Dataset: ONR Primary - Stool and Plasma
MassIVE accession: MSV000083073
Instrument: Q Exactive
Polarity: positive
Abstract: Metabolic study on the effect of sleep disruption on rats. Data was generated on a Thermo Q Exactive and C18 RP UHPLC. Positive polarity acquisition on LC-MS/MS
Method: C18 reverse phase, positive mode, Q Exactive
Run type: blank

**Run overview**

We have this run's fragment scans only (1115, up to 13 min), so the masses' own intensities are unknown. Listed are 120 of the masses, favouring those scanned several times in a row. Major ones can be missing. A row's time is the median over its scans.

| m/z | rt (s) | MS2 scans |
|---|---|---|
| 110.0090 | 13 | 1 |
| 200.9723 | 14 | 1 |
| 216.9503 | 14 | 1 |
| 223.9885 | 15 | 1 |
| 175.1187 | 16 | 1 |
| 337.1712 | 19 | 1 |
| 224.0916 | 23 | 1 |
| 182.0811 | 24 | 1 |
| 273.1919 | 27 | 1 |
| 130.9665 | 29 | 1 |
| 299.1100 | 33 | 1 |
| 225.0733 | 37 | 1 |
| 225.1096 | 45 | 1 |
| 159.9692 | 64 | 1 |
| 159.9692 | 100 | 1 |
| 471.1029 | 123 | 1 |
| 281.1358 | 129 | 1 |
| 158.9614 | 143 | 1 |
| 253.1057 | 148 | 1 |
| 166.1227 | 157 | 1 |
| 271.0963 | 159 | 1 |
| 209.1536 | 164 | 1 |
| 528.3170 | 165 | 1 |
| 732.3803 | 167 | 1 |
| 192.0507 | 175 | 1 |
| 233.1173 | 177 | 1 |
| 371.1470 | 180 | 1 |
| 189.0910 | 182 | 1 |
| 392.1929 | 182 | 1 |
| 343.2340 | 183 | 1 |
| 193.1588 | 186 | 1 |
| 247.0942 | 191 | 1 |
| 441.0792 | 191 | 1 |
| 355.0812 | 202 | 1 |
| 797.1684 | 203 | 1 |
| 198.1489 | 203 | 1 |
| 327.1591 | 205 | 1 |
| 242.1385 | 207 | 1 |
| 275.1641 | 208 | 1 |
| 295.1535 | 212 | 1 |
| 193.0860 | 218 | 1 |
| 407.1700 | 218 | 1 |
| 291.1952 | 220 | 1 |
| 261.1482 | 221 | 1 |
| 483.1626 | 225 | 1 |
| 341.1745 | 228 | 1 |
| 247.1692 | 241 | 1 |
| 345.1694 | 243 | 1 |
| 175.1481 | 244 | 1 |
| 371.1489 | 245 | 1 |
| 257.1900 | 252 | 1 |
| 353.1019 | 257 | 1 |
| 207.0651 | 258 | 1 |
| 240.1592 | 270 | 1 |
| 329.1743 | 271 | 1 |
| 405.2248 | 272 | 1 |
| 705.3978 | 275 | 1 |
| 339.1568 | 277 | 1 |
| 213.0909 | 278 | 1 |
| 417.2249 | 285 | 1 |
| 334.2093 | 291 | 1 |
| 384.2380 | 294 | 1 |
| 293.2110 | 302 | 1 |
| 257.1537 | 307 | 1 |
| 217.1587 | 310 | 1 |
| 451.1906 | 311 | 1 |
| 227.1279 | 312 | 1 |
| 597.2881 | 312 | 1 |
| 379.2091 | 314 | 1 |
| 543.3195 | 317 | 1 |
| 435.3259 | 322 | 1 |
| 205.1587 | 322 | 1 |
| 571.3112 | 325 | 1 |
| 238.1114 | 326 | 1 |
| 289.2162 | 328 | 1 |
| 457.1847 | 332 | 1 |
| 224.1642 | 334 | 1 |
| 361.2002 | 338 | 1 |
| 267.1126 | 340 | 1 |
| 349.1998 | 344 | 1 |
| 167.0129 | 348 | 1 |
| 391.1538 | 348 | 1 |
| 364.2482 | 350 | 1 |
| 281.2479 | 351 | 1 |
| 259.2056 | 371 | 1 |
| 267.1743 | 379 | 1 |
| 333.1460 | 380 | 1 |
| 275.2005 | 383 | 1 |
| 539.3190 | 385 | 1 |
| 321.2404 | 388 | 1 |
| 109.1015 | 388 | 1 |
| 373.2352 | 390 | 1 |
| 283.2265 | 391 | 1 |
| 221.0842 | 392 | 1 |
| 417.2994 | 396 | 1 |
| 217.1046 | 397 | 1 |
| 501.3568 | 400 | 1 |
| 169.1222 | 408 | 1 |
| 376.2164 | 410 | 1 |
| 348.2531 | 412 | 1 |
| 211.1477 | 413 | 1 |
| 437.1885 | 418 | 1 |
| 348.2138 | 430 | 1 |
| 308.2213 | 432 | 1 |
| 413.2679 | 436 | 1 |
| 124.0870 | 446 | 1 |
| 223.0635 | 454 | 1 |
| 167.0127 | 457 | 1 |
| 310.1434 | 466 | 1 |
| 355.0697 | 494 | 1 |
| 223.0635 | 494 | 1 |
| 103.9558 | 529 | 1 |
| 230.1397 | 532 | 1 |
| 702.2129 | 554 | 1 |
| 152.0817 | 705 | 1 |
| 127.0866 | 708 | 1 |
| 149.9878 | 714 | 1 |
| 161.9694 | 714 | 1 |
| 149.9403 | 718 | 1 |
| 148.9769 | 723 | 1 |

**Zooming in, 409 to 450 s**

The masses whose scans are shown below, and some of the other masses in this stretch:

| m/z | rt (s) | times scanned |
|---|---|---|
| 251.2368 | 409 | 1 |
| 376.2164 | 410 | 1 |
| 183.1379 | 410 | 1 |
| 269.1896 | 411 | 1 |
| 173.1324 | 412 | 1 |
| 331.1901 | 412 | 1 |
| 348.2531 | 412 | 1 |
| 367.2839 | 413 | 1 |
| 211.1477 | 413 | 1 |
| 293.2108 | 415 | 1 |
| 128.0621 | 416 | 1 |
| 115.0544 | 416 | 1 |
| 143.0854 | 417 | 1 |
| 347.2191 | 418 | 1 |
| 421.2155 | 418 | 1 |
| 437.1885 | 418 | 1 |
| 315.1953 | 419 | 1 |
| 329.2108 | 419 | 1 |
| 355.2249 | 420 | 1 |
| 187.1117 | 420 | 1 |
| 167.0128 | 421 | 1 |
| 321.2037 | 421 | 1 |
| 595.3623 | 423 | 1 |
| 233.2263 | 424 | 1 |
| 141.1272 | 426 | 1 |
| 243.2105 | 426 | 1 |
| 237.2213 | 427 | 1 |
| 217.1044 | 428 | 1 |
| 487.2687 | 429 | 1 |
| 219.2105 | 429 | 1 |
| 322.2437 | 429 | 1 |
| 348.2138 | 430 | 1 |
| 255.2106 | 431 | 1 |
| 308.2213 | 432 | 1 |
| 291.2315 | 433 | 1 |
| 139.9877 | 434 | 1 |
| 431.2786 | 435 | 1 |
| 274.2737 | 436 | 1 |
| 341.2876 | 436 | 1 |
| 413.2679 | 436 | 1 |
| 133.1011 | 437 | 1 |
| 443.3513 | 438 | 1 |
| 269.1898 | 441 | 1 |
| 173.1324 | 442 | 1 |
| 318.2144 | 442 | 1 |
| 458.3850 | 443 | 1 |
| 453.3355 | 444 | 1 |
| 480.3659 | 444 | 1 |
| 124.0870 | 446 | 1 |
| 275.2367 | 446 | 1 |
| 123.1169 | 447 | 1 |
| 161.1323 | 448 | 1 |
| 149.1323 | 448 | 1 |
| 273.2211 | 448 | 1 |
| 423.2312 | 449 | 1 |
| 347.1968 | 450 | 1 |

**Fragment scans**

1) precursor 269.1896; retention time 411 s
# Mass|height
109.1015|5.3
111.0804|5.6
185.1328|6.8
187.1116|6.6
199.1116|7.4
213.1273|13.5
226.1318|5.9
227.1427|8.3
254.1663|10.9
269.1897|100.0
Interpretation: Composition C19H25O+; not identified further. Confidence 0.97.
Peak assignments: 269.1897 = precursor | 254.1663 = C18H22O+• | 227.1427 = C16H19O+ loss of C3H6 | 213.1273 = C15H17O+ loss of C4H8 | 199.1116 = C14H15O+ loss of C5H10 | 187.1116 = C13H15O+ loss of C6H10 | 185.1328 = C14H17+ loss of C5H8O | 111.0804 = C7H11O+ | 109.1015 = C8H13+
Candidates, with the chance of each: Aspewentin C, C=CC1(C)CCC2=C(C1)C(=O)C=C1C(C)(C)CCCC12O as [M+H-H2O]+ (0.09) | C=CC1(C)C=C2C=CC3=C(C)C(=O)CCC3(C)C2CC1 as [M+H]+ (in silico) (0.06) | CC12CCCC1=C1C=CC3=CC(=O)CCC3(C)C1CC2 as [M+H]+ (0.03) | not listed (0.82)

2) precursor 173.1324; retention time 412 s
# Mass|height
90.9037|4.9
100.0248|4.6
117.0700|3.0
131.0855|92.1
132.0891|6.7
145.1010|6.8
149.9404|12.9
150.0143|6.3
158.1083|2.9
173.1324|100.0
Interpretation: Composition C13H17+; not identified further. Confidence 0.91.
Peak assignments: 173.1324 = precursor | 145.1010 = C11H13+ loss of C2H4 | 131.0855 = C10H11+ loss of C3H6

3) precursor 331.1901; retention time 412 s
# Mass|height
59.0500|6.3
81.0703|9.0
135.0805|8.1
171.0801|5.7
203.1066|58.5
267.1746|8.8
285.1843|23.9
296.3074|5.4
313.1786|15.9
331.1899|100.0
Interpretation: [M+H]+ of C20H26O4; best candidate, uncertain: 15-Hydroxy-7-oxodehydroabietic acid, CC(C)(O)c1ccc2c(c1)C(=O)CC1C(C)(C(=O)O)CCCC21C. Confidence 0.70.
Peak assignments: 331.1899 = precursor | 267.1746 = C19H23O+ loss of CH2O2 + H2O | 203.1066 = C13H15O2+ | 171.0801 = C12H11O+ | 135.0805 = C9H11O+ | 81.0703 = C6H9+ | 59.0500 = C3H7O+
Candidates for C20H26O4 [M+H]+, with the chance of each: 15-Hydroxy-7-oxodehydroabietic acid, CC(C)(O)c1ccc2c(c1)C(=O)CC1C(C)(C(=O)O)CCCC21C (0.70) | CC(C)c1cc2c(cc1O)C(=O)CC1C(C)(C(=O)O)CCCC21C (0.05) | CC(C(=O)O)c1ccc2c(c1)CCC1C(C)(C(=O)O)CCCC21C (0.03) | not listed (0.22)

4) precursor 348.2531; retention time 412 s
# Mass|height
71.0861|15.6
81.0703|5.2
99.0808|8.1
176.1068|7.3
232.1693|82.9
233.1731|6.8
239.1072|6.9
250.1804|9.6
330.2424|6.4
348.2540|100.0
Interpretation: Composition C21H34NO3+; not identified further. Confidence 1.00.
Peak assignments: 348.2540 = precursor | 330.2424 = C21H32NO2+ loss of H2O | 250.1804 = C15H24NO2+ loss of C6H10O | 232.1693 = C15H22NO+ | 176.1068 = C11H14NO+ | 99.0808 = C6H11O+ | 81.0703 = C6H9+ | 71.0861 = C5H11+

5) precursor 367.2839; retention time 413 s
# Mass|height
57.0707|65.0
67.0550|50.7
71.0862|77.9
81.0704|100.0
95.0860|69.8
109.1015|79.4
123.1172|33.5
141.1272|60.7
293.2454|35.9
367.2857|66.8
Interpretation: C22H39O4+; most likely C22H38O4 as [M+H]+. No structure assigned. Confidence 0.78.
Peak assignments: 367.2857 = precursor | 141.1272 = C9H17O+ | 123.1172 = C9H15+ | 109.1015 = C8H13+ | 95.0860 = C7H11+ | 81.0704 = C6H9+ | 71.0862 = C5H11+ | 67.0550 = C5H7+ | 57.0707 = C4H9+

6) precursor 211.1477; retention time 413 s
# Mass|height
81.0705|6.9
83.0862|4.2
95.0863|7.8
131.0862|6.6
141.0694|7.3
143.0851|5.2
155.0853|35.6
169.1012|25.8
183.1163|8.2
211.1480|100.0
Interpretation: Composition C16H19+; not identified further. Confidence 0.99.
Peak assignments: 211.1480 = precursor | 183.1163 = C14H15+ loss of C2H4 | 169.1012 = C13H13+ loss of C3H6 | 155.0853 = C12H11+ loss of C4H8 | 143.0851 = C11H11+ loss of C5H8 | 141.0694 = C11H9+ loss of C5H10 | 131.0862 = C10H11+ loss of C6H8 | 95.0863 = C7H11+ | 83.0862 = C6H11+ | 81.0705 = C6H9+

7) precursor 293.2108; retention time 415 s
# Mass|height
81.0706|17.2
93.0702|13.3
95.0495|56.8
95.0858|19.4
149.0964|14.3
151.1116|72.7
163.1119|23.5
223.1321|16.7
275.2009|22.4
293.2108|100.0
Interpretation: Composition C18H29O3+; not identified further. Confidence 1.00.
Peak assignments: 293.2108 = precursor | 275.2009 = C18H27O2+ loss of H2O | 163.1119 = C11H15O+ | 151.1116 = C10H15O+ | 149.0964 = C10H13O+ | 95.0858 = C7H11+ | 95.0495 = C6H7O+ | 93.0702 = C7H9+ | 81.0706 = C6H9+

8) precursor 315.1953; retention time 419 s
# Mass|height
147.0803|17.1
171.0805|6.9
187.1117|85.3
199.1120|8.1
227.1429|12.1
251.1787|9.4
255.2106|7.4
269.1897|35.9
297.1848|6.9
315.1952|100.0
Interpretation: C20H26O3, [M+H]+: 1,4a-dimethyl-9-oxo-7-propan-2-yl-3,4,10,10a-tetrahydro-2H-phenanthrene-1-carboxylic acid or an isomer (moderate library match). C(=O)(O)C1(C)CCCC2(C)c3ccc(C(C)C)cc3C(=O)CC12.
Peak assignments: 315.1952 = precursor | 269.1897 = C19H25O+ loss of CH2O2 | 227.1429 = C16H19O+ loss of C4H8O2 | 199.1120 = C14H15O+ | 187.1117 = C13H15O+ | 171.0805 = C12H11O+ | 147.0803 = C10H11O+

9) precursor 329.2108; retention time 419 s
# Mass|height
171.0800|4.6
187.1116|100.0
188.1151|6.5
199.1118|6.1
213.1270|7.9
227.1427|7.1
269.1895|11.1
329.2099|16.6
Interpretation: C21H29O3+; most likely C21H28O3 as [M+H]+. No structure assigned. Confidence 0.99.
Peak assignments: 329.2099 = precursor | 227.1427 = C16H19O+ | 213.1270 = C15H17O+ | 199.1118 = C14H15O+ | 187.1116 = C13H15O+ | 171.0800 = C12H11O+
Candidates for C21H28O3 [M+H]+, with the chance of each: methyl 7-oxodehydroabietate, COC(=O)C1(C)CCCC2(C)c3ccc(C(C)C)cc3C(=O)CC12 (0.49) | COC(=O)C1(C)CCCC2(C)c3cc(O)c(C(C)C)cc3C=CC12 (0.14) | C=C(C)c1cc(O)cc2c1CCC1C(C)(C(=O)OC)CCCC21C (0.06) | not listed (0.31)

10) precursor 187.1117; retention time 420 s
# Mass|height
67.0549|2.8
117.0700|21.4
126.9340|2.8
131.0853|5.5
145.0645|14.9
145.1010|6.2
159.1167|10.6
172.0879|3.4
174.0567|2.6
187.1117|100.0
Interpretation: Composition C13H15O+; not identified further. Confidence 1.00.
Peak assignments: 187.1117 = precursor | 172.0879 = C12H12O+• | 159.1167 = C12H15+ loss of CO | 145.1010 = C11H13+ loss of C2H2O | 145.0645 = C10H9O+ loss of C3H6 | 131.0853 = C10H11+ loss of C3H4O | 117.0700 = C9H9+ loss of C4H6O | 67.0549 = C5H7+

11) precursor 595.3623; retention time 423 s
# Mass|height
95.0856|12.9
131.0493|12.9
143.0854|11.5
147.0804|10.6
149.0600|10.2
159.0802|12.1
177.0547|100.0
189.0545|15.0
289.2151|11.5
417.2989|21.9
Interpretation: Tentative composition C36H51O7+. Confidence 0.55.
Peak assignments: 189.0545 = C11H9O3+ | 177.0547 = C10H9O3+ | 159.0802 = C11H11O+ | 149.0600 = C9H9O2+ | 147.0804 = C10H11O+ | 143.0854 = C11H11+ | 131.0493 = C9H7O+ | 95.0856 = C7H11+

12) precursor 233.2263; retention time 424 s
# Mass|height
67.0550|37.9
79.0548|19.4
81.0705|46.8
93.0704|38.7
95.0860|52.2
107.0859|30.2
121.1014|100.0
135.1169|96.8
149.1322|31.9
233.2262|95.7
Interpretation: Composition C17H29+; not identified further. Confidence 1.00.
Peak assignments: 233.2262 = precursor | 149.1322 = C11H17+ loss of C6H12 | 135.1169 = C10H15+ loss of C7H14 | 121.1014 = C9H13+ | 107.0859 = C8H11+ | 95.0860 = C7H11+ | 93.0704 = C7H9+ | 81.0705 = C6H9+ | 79.0548 = C6H7+ | 67.0550 = C5H7+
Candidates for C17H30O [M+H-H2O]+, with the chance of each: heptadeca-7,9,12-trien-6-ol, CCCCC=CCC=CC=CC(O)CCCCC (0.11) | C=CCCCCCC(O)C=CC=CCCCCC (in silico) (0.04) | not listed (0.85)

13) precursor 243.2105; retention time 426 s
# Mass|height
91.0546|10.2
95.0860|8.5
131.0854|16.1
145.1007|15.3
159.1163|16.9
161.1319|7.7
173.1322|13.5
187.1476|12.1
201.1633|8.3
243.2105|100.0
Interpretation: Composition C18H27+; not identified further. Confidence 1.00.
Peak assignments: 243.2105 = precursor | 201.1633 = C15H21+ loss of C3H6 | 187.1476 = C14H19+ loss of C4H8 | 173.1322 = C13H17+ loss of C5H10 | 161.1319 = C12H17+ loss of C6H10 | 159.1163 = C12H15+ loss of C6H12 | 145.1007 = C11H13+ loss of C7H14 | 131.0854 = C10H11+ | 95.0860 = C7H11+ | 91.0546 = C7H7+
Candidates for C18H28O [M+H-H2O]+, with the chance of each: CCC=CCC=CCC=CC=CC(O)CC=CCC (in silico) (0.04) | CCC=CCC=CC=CC(O)CC=CCC=CCC (in silico) (0.03) | CCC=CCC=CCC=CCC=CC=CC(O)CC (in silico) (0.03) | not listed (0.90)

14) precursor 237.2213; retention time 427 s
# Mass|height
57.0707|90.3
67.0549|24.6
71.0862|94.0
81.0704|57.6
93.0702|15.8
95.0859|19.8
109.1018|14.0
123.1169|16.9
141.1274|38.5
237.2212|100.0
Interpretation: Composition C16H29O+; not identified further. Confidence 1.00.
Peak assignments: 237.2212 = precursor | 141.1274 = C9H17O+ loss of C7H12 | 123.1169 = C9H15+ | 109.1018 = C8H13+ | 95.0859 = C7H11+ | 93.0702 = C7H9+ | 81.0704 = C6H9+ | 71.0862 = C5H11+ | 67.0549 = C5H7+ | 57.0707 = C4H9+

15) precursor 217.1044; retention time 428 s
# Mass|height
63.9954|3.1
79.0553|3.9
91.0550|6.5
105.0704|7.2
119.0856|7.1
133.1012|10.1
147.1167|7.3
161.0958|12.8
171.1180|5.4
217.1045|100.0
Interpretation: Likely inorganic or metal-containing ion. A better scan would help confirm this. Confidence 0.71.

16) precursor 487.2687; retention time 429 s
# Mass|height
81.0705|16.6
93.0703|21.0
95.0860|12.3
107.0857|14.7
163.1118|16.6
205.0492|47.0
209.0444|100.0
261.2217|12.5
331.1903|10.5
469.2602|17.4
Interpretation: Tentative composition C28H39O7+. Confidence 0.89.
Peak assignments: 469.2602 = C28H37O6+ loss of H2O | 331.1903 = C20H27O4+ | 261.2217 = C18H29O+ | 209.0444 = C10H9O5+ | 205.0492 = C11H9O4+ | 163.1118 = C11H15O+ | 107.0857 = C8H11+ | 95.0860 = C7H11+ | 93.0703 = C7H9+ | 81.0705 = C6H9+

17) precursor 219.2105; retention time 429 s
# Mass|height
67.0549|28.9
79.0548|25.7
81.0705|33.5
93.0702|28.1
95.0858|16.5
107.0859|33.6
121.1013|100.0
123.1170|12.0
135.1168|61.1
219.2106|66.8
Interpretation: Composition C16H27+; not identified further. Confidence 1.00.
Peak assignments: 219.2106 = precursor | 135.1168 = C10H15+ loss of C6H12 | 123.1170 = C9H15+ loss of C7H12 | 121.1013 = C9H13+ loss of C7H14 | 107.0859 = C8H11+ | 95.0858 = C7H11+ | 93.0702 = C7H9+ | 81.0705 = C6H9+ | 79.0548 = C6H7+ | 67.0549 = C5H7+

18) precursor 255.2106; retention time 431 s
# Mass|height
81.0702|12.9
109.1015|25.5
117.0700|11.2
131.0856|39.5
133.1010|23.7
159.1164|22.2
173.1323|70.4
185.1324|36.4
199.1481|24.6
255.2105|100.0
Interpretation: Composition C19H27+; not identified further. Confidence 1.00.
Peak assignments: 255.2105 = precursor | 199.1481 = C15H19+ loss of C4H8 | 185.1324 = C14H17+ loss of C5H10 | 173.1323 = C13H17+ loss of C6H10 | 159.1164 = C12H15+ loss of C7H12 | 133.1010 = C10H13+ | 131.0856 = C10H11+ | 117.0700 = C9H9+ | 109.1015 = C8H13+ | 81.0702 = C6H9+
Candidates, with the chance of each: 18-Norabieta-8,11,13-trien-4-ol, CC(C)c1ccc2c(c1)CCC1C(C)(O)CCCC21C as [M+H-H2O]+ (0.32) | C=C1CCCC2(C)c3ccc(C(C)C)cc3CCC12 as [M+H]+ (0.17) | CC1=CCC2(C)c3ccc(C(C)C)cc3CCC2C1 as [M+H]+ (0.04) | not listed (0.47)

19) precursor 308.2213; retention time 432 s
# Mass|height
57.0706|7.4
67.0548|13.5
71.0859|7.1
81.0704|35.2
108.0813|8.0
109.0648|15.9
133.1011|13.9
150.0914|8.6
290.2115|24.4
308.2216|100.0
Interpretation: Composition C18H30NO3+; not identified further. Confidence 0.99.
Peak assignments: 308.2216 = precursor | 290.2115 = C18H28NO2+ loss of H2O | 150.0914 = C9H12NO+ | 133.1011 = C10H13+ | 109.0648 = C7H9O+ | 108.0813 = C7H10N+ | 81.0704 = C6H9+ | 71.0859 = C5H11+ | 67.0548 = C5H7+ | 57.0706 = C4H9+

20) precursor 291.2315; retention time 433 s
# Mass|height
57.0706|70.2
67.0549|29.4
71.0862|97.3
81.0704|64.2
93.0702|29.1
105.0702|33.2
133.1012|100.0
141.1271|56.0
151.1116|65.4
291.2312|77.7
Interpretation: Composition C19H31O2+; not identified further. Confidence 0.99.
Peak assignments: 291.2312 = precursor | 151.1116 = C10H15O+ | 141.1271 = C9H17O+ | 133.1012 = C10H13+ | 105.0702 = C8H9+ | 93.0702 = C7H9+ | 81.0704 = C6H9+ | 71.0862 = C5H11+ | 67.0549 = C5H7+ | 57.0706 = C4H9+

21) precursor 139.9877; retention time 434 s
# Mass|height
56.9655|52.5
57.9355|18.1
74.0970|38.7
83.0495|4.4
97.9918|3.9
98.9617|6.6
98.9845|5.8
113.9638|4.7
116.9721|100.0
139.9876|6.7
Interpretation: Likely inorganic or metal-containing ion. A better scan would help confirm this. Confidence 0.78.

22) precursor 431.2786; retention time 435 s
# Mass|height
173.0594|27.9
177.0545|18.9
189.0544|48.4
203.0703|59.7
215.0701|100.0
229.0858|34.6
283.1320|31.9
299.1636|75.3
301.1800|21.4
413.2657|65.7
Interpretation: Composition C26H39O5+; not identified further. Confidence 0.98.
Peak assignments: 301.1800 = C19H25O3+ | 229.0858 = C14H13O3+ | 215.0701 = C13H11O3+ | 203.0703 = C12H11O3+ | 189.0544 = C11H9O3+ | 177.0545 = C10H9O3+ | 173.0594 = C11H9O2+

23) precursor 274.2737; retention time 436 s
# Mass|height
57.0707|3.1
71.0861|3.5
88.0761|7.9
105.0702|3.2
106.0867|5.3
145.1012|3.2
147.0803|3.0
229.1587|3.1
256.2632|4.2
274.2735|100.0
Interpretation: Composition C16H36NO2+; not identified further.

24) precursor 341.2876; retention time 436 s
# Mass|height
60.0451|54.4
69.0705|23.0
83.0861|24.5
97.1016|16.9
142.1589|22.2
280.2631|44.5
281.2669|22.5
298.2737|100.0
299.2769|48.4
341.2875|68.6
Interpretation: Precursor loses C2H4O2 to 281.2669. Low-mass fragments fit 142.1589 C9H20N+, 97.1016 C7H13+, 83.0861 C6H11+, 69.0705 C5H9+.

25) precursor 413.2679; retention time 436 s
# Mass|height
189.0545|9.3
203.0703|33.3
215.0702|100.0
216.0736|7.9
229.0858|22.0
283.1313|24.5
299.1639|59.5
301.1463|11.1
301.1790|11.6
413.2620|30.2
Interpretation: Tentative formulas, best first: C26H37O4+, score 0.53. Under C26H37O4+: fragments: 299.1639 C19H23O3+, 229.0858 C14H13O3+, 215.0702 C13H11O3+, 203.0703 C12H11O3+, 189.0545 C11H9O3+.

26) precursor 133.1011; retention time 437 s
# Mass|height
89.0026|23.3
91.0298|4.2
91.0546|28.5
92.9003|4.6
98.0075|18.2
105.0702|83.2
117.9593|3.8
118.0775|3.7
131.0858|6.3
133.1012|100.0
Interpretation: Composition C10H13+; not identified further. Confidence 1.00.
Peak assignments: 133.1012 = precursor | 105.0702 = C8H9+ loss of C2H4 | 91.0546 = C7H7+ loss of C3H6

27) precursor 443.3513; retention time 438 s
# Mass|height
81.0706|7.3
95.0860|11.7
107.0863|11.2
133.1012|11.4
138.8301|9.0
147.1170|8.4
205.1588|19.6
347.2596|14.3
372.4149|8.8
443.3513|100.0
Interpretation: Tentative composition C29H47O3+. Confidence 0.82.
Peak assignments: 443.3513 = precursor | 347.2596 = C22H35O3+ loss of C7H12 | 205.1588 = C14H21O+ | 147.1170 = C11H15+ | 133.1012 = C10H13+ | 107.0863 = C8H11+ | 95.0860 = C7H11+ | 81.0706 = C6H9+
Candidates, with the chance of each: CC(=O)OCC(C)C(=O)CCC(C)C1CCC2C3CC=C4CCCCC4(C)C3CCC12C as [M+H]+ (0.11) | CC(=O)OC1CC(=O)C2(C)C(=CCC3C2CCC2(C)C(C(C)CCCC(C)C)CCC32)C1 as [M+H]+ (0.04) | Lexacalcitol, C=C1C(=CC=C2CCCC3(C)C2CCC3C(C)OCCCC(O)(CC)CC)CC(O)CC1O as [M+H-H2O]+ (0.04) | not listed (0.81)

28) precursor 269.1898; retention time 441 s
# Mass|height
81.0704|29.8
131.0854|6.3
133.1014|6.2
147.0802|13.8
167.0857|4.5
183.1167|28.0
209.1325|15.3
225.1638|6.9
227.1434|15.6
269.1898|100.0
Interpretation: Composition C19H25O+; not identified further. Confidence 1.00.
Peak assignments: 269.1898 = precursor | 227.1434 = C16H19O+ loss of C3H6 | 225.1638 = C17H21+ loss of C2H4O | 209.1325 = C16H17+ loss of C3H8O | 183.1167 = C14H15+ loss of C5H10O | 167.0857 = C13H11+ | 147.0802 = C10H11O+ | 133.1014 = C10H13+ | 131.0854 = C10H11+ | 81.0704 = C6H9+

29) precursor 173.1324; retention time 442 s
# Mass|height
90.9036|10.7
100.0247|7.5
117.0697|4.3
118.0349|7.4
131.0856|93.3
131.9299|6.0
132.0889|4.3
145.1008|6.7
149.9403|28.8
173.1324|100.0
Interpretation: Composition C13H17+; not identified further. Confidence 0.99.
Peak assignments: 173.1324 = precursor | 145.1008 = C11H13+ loss of C2H4 | 131.0856 = C10H11+ loss of C3H6 | 117.0697 = C9H9+ loss of C4H8
Candidates, with the chance of each: 2-(5,6,7,8-tetrahydronaphthalen-2-yl)propan-2-ol, CC(C)(O)c1ccc2c(c1)CCCC2 as [M+H-H2O]+ (0.05) | 1,1,6-Trimethyl-1,2-dihydronaphthalene, Cc1ccc2c(c1)C=CCC2(C)C as [M+H]+ (0.05) | not listed (0.90)

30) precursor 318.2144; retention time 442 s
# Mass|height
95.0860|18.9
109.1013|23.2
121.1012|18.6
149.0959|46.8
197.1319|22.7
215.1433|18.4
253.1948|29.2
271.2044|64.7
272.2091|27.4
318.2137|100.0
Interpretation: Tentative composition C20H29O3+. The selected precursor is its M+1 isotope peak. Confidence 0.80.

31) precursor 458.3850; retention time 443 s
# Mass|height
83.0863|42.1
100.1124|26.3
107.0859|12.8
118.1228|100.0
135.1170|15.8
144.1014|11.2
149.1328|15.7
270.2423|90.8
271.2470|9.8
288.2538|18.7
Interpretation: C26H52NO5+; most likely C26H51NO5 as [M+H]+. No structure assigned. Confidence 0.97.
Peak assignments: 288.2538 = C16H34NO3+ | 149.1328 = C11H17+ | 144.1014 = C7H14NO2+ | 135.1170 = C10H15+ | 118.1228 = C6H16NO+ | 107.0859 = C8H11+ | 100.1124 = C6H14N+ | 83.0863 = C6H11+

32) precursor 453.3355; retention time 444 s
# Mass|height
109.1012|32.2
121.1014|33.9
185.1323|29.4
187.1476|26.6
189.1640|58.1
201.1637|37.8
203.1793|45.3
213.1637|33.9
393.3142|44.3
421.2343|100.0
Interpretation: Tentative composition C30H45O3+. Confidence 0.74.
Peak assignments: 213.1637 = C16H21+ | 203.1793 = C15H23+ | 201.1637 = C15H21+ | 189.1640 = C14H21+ | 187.1476 = C14H19+ | 185.1323 = C14H17+ | 121.1014 = C9H13+ | 109.1012 = C8H13+

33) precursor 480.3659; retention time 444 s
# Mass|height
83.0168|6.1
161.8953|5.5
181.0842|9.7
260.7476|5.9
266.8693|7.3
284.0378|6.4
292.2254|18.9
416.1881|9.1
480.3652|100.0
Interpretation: Appears at about the same time as scan 31, and the two masses fit one molecule, C26H51NO5, as [M+H]+ there and [M+Na]+ here. So this ion is probably C26H51NNaO5+.

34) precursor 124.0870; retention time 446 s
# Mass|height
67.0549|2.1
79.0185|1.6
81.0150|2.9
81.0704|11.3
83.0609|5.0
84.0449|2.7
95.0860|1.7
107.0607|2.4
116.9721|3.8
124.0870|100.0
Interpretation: Composition C6H10N3+; not identified further.

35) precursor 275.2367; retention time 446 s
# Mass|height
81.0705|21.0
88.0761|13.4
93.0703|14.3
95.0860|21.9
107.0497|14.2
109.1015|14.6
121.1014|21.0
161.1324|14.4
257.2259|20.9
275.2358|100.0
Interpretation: Precursor loses H2O to 257.2259. Low-mass fragments fit 161.1324 C12H17+, 121.1014 C9H13+, 109.1015 C8H13+, 107.0497 C7H7O+, 95.0860 C7H11+, 93.0703 C7H9+, 81.0705 C6H9+.

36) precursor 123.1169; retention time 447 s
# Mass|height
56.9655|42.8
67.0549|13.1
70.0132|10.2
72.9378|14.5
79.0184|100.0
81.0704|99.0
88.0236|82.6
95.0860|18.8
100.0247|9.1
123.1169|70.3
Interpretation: Composition C9H15+; not identified further. Some main peaks are unassigned, so the spectrum may be mixed.

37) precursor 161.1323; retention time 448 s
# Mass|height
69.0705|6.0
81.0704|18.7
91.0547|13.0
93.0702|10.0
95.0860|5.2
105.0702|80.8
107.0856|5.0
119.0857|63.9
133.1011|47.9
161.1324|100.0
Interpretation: Composition C12H17+; not identified further. Confidence 0.99.
Peak assignments: 161.1324 = precursor | 133.1011 = C10H13+ loss of C2H4 | 119.0857 = C9H11+ loss of C3H6 | 107.0856 = C8H11+ loss of C4H6 | 105.0702 = C8H9+ loss of C4H8 | 95.0860 = C7H11+ loss of C5H6 | 93.0702 = C7H9+ loss of C5H8 | 91.0547 = C7H7+ loss of C5H10 | 81.0704 = C6H9+ loss of C6H8 | 69.0705 = C5H9+ loss of C7H8

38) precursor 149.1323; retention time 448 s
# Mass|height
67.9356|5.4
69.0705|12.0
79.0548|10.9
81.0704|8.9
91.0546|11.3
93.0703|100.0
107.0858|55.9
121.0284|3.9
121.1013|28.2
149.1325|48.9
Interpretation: Composition C11H17+; not identified further. Confidence 1.00.
Peak assignments: 149.1325 = precursor | 121.1013 = C9H13+ loss of C2H4 | 107.0858 = C8H11+ loss of C3H6 | 93.0703 = C7H9+ loss of C4H8 | 91.0546 = C7H7+ loss of C4H10 | 81.0704 = C6H9+ loss of C5H8 | 79.0548 = C6H7+ loss of C5H10 | 69.0705 = C5H9+ loss of C6H8

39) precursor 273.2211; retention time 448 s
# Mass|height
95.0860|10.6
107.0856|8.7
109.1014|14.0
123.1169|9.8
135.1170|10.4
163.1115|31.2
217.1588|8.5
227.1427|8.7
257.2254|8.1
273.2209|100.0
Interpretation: Composition C19H29O+; not identified further. Confidence 1.00.
Peak assignments: 273.2209 = precursor | 217.1588 = C15H21O+ loss of C4H8 | 163.1115 = C11H15O+ | 135.1170 = C10H15+ | 123.1169 = C9H15+ | 109.1014 = C8H13+ | 107.0856 = C8H11+ | 95.0860 = C7H11+

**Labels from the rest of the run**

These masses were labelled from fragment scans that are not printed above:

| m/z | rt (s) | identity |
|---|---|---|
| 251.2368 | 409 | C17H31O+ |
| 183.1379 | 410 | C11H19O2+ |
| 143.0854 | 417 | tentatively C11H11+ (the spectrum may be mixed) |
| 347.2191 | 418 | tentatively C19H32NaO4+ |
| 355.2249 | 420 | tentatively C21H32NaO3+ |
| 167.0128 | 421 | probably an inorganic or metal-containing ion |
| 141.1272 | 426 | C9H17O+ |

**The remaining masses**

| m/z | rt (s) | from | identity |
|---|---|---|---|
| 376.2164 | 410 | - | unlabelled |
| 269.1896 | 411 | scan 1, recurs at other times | C19H25O+ (perhaps background, or a peak's tail) |
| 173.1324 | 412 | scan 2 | C13H17+ |
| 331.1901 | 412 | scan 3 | tentatively 15-Hydroxy-7-oxodehydroabietic acid, C20H26O4 [M+H]+ |
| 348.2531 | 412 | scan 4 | C21H34NO3+ |
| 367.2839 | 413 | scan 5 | probably C22H38O4 [M+H]+ |
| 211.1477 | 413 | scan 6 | C16H19+ |
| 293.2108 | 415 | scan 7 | C18H29O3+ |
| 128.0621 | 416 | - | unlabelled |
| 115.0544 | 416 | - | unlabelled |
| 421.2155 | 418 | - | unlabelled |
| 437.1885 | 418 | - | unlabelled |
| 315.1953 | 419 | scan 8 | tentatively 1,4a-dimethyl-9-oxo-7-propan-2-yl-3,4,10,10a-tetrahydro-2H-phenanthrene-1-carboxylic acid or an isomer, C20H26O3 [M+H]+ |
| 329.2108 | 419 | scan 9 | probably C21H28O3 [M+H]+ |
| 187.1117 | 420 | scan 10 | C13H15O+ |
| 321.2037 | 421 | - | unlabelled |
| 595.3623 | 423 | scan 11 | tentatively C36H51O7+ |
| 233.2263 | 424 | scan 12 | C17H29+ |
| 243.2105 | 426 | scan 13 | C18H27+ |
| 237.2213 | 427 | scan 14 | C16H29O+ |
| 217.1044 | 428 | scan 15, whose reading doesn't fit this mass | unlabelled |
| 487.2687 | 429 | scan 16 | tentatively C28H39O7+ |
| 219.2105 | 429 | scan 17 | C16H27+ |
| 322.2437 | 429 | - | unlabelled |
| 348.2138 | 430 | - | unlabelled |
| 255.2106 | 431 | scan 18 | C19H27+ |
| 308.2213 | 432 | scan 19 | C18H30NO3+ |
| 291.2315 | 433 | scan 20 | C19H31O2+ |
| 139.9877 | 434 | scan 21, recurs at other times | probably an inorganic or metal-containing ion (perhaps background, or a peak's tail) |
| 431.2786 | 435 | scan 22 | C26H39O5+ |
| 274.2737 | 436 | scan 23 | probably C16H36NO2+ |
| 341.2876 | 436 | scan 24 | unlabelled |
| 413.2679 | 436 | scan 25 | unlabelled |
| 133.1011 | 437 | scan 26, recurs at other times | C10H13+ (perhaps background, or a peak's tail) |
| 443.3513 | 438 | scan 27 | tentatively C29H47O3+ |
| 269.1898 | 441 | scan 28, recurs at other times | C19H25O+ (perhaps background, or a peak's tail) |
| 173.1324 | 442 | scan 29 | C13H17+ |
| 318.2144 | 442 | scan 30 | perhaps an isotope peak of C20H29O3+ |
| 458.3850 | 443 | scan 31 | probably C26H51NO5 [M+H]+ |
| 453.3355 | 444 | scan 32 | tentatively C30H45O3+ |
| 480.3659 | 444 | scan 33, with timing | probably [M+Na]+ of the molecule that gives 458.3850 (C26H51NO5) |
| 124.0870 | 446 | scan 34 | probably C6H10N3+ |
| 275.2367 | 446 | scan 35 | unlabelled |
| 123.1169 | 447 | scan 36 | probably C9H15+ (the spectrum may be mixed) |
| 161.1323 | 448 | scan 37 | C12H17+ |
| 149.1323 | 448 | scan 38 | C11H17+ |
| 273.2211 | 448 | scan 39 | C19H29O+ |
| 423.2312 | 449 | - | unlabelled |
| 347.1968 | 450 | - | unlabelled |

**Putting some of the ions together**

- At 443 s, 2 masses probably come from one molecule, C26H51NO5: 458.3850 [M+H]+ and 480.3659 [M+Na]+.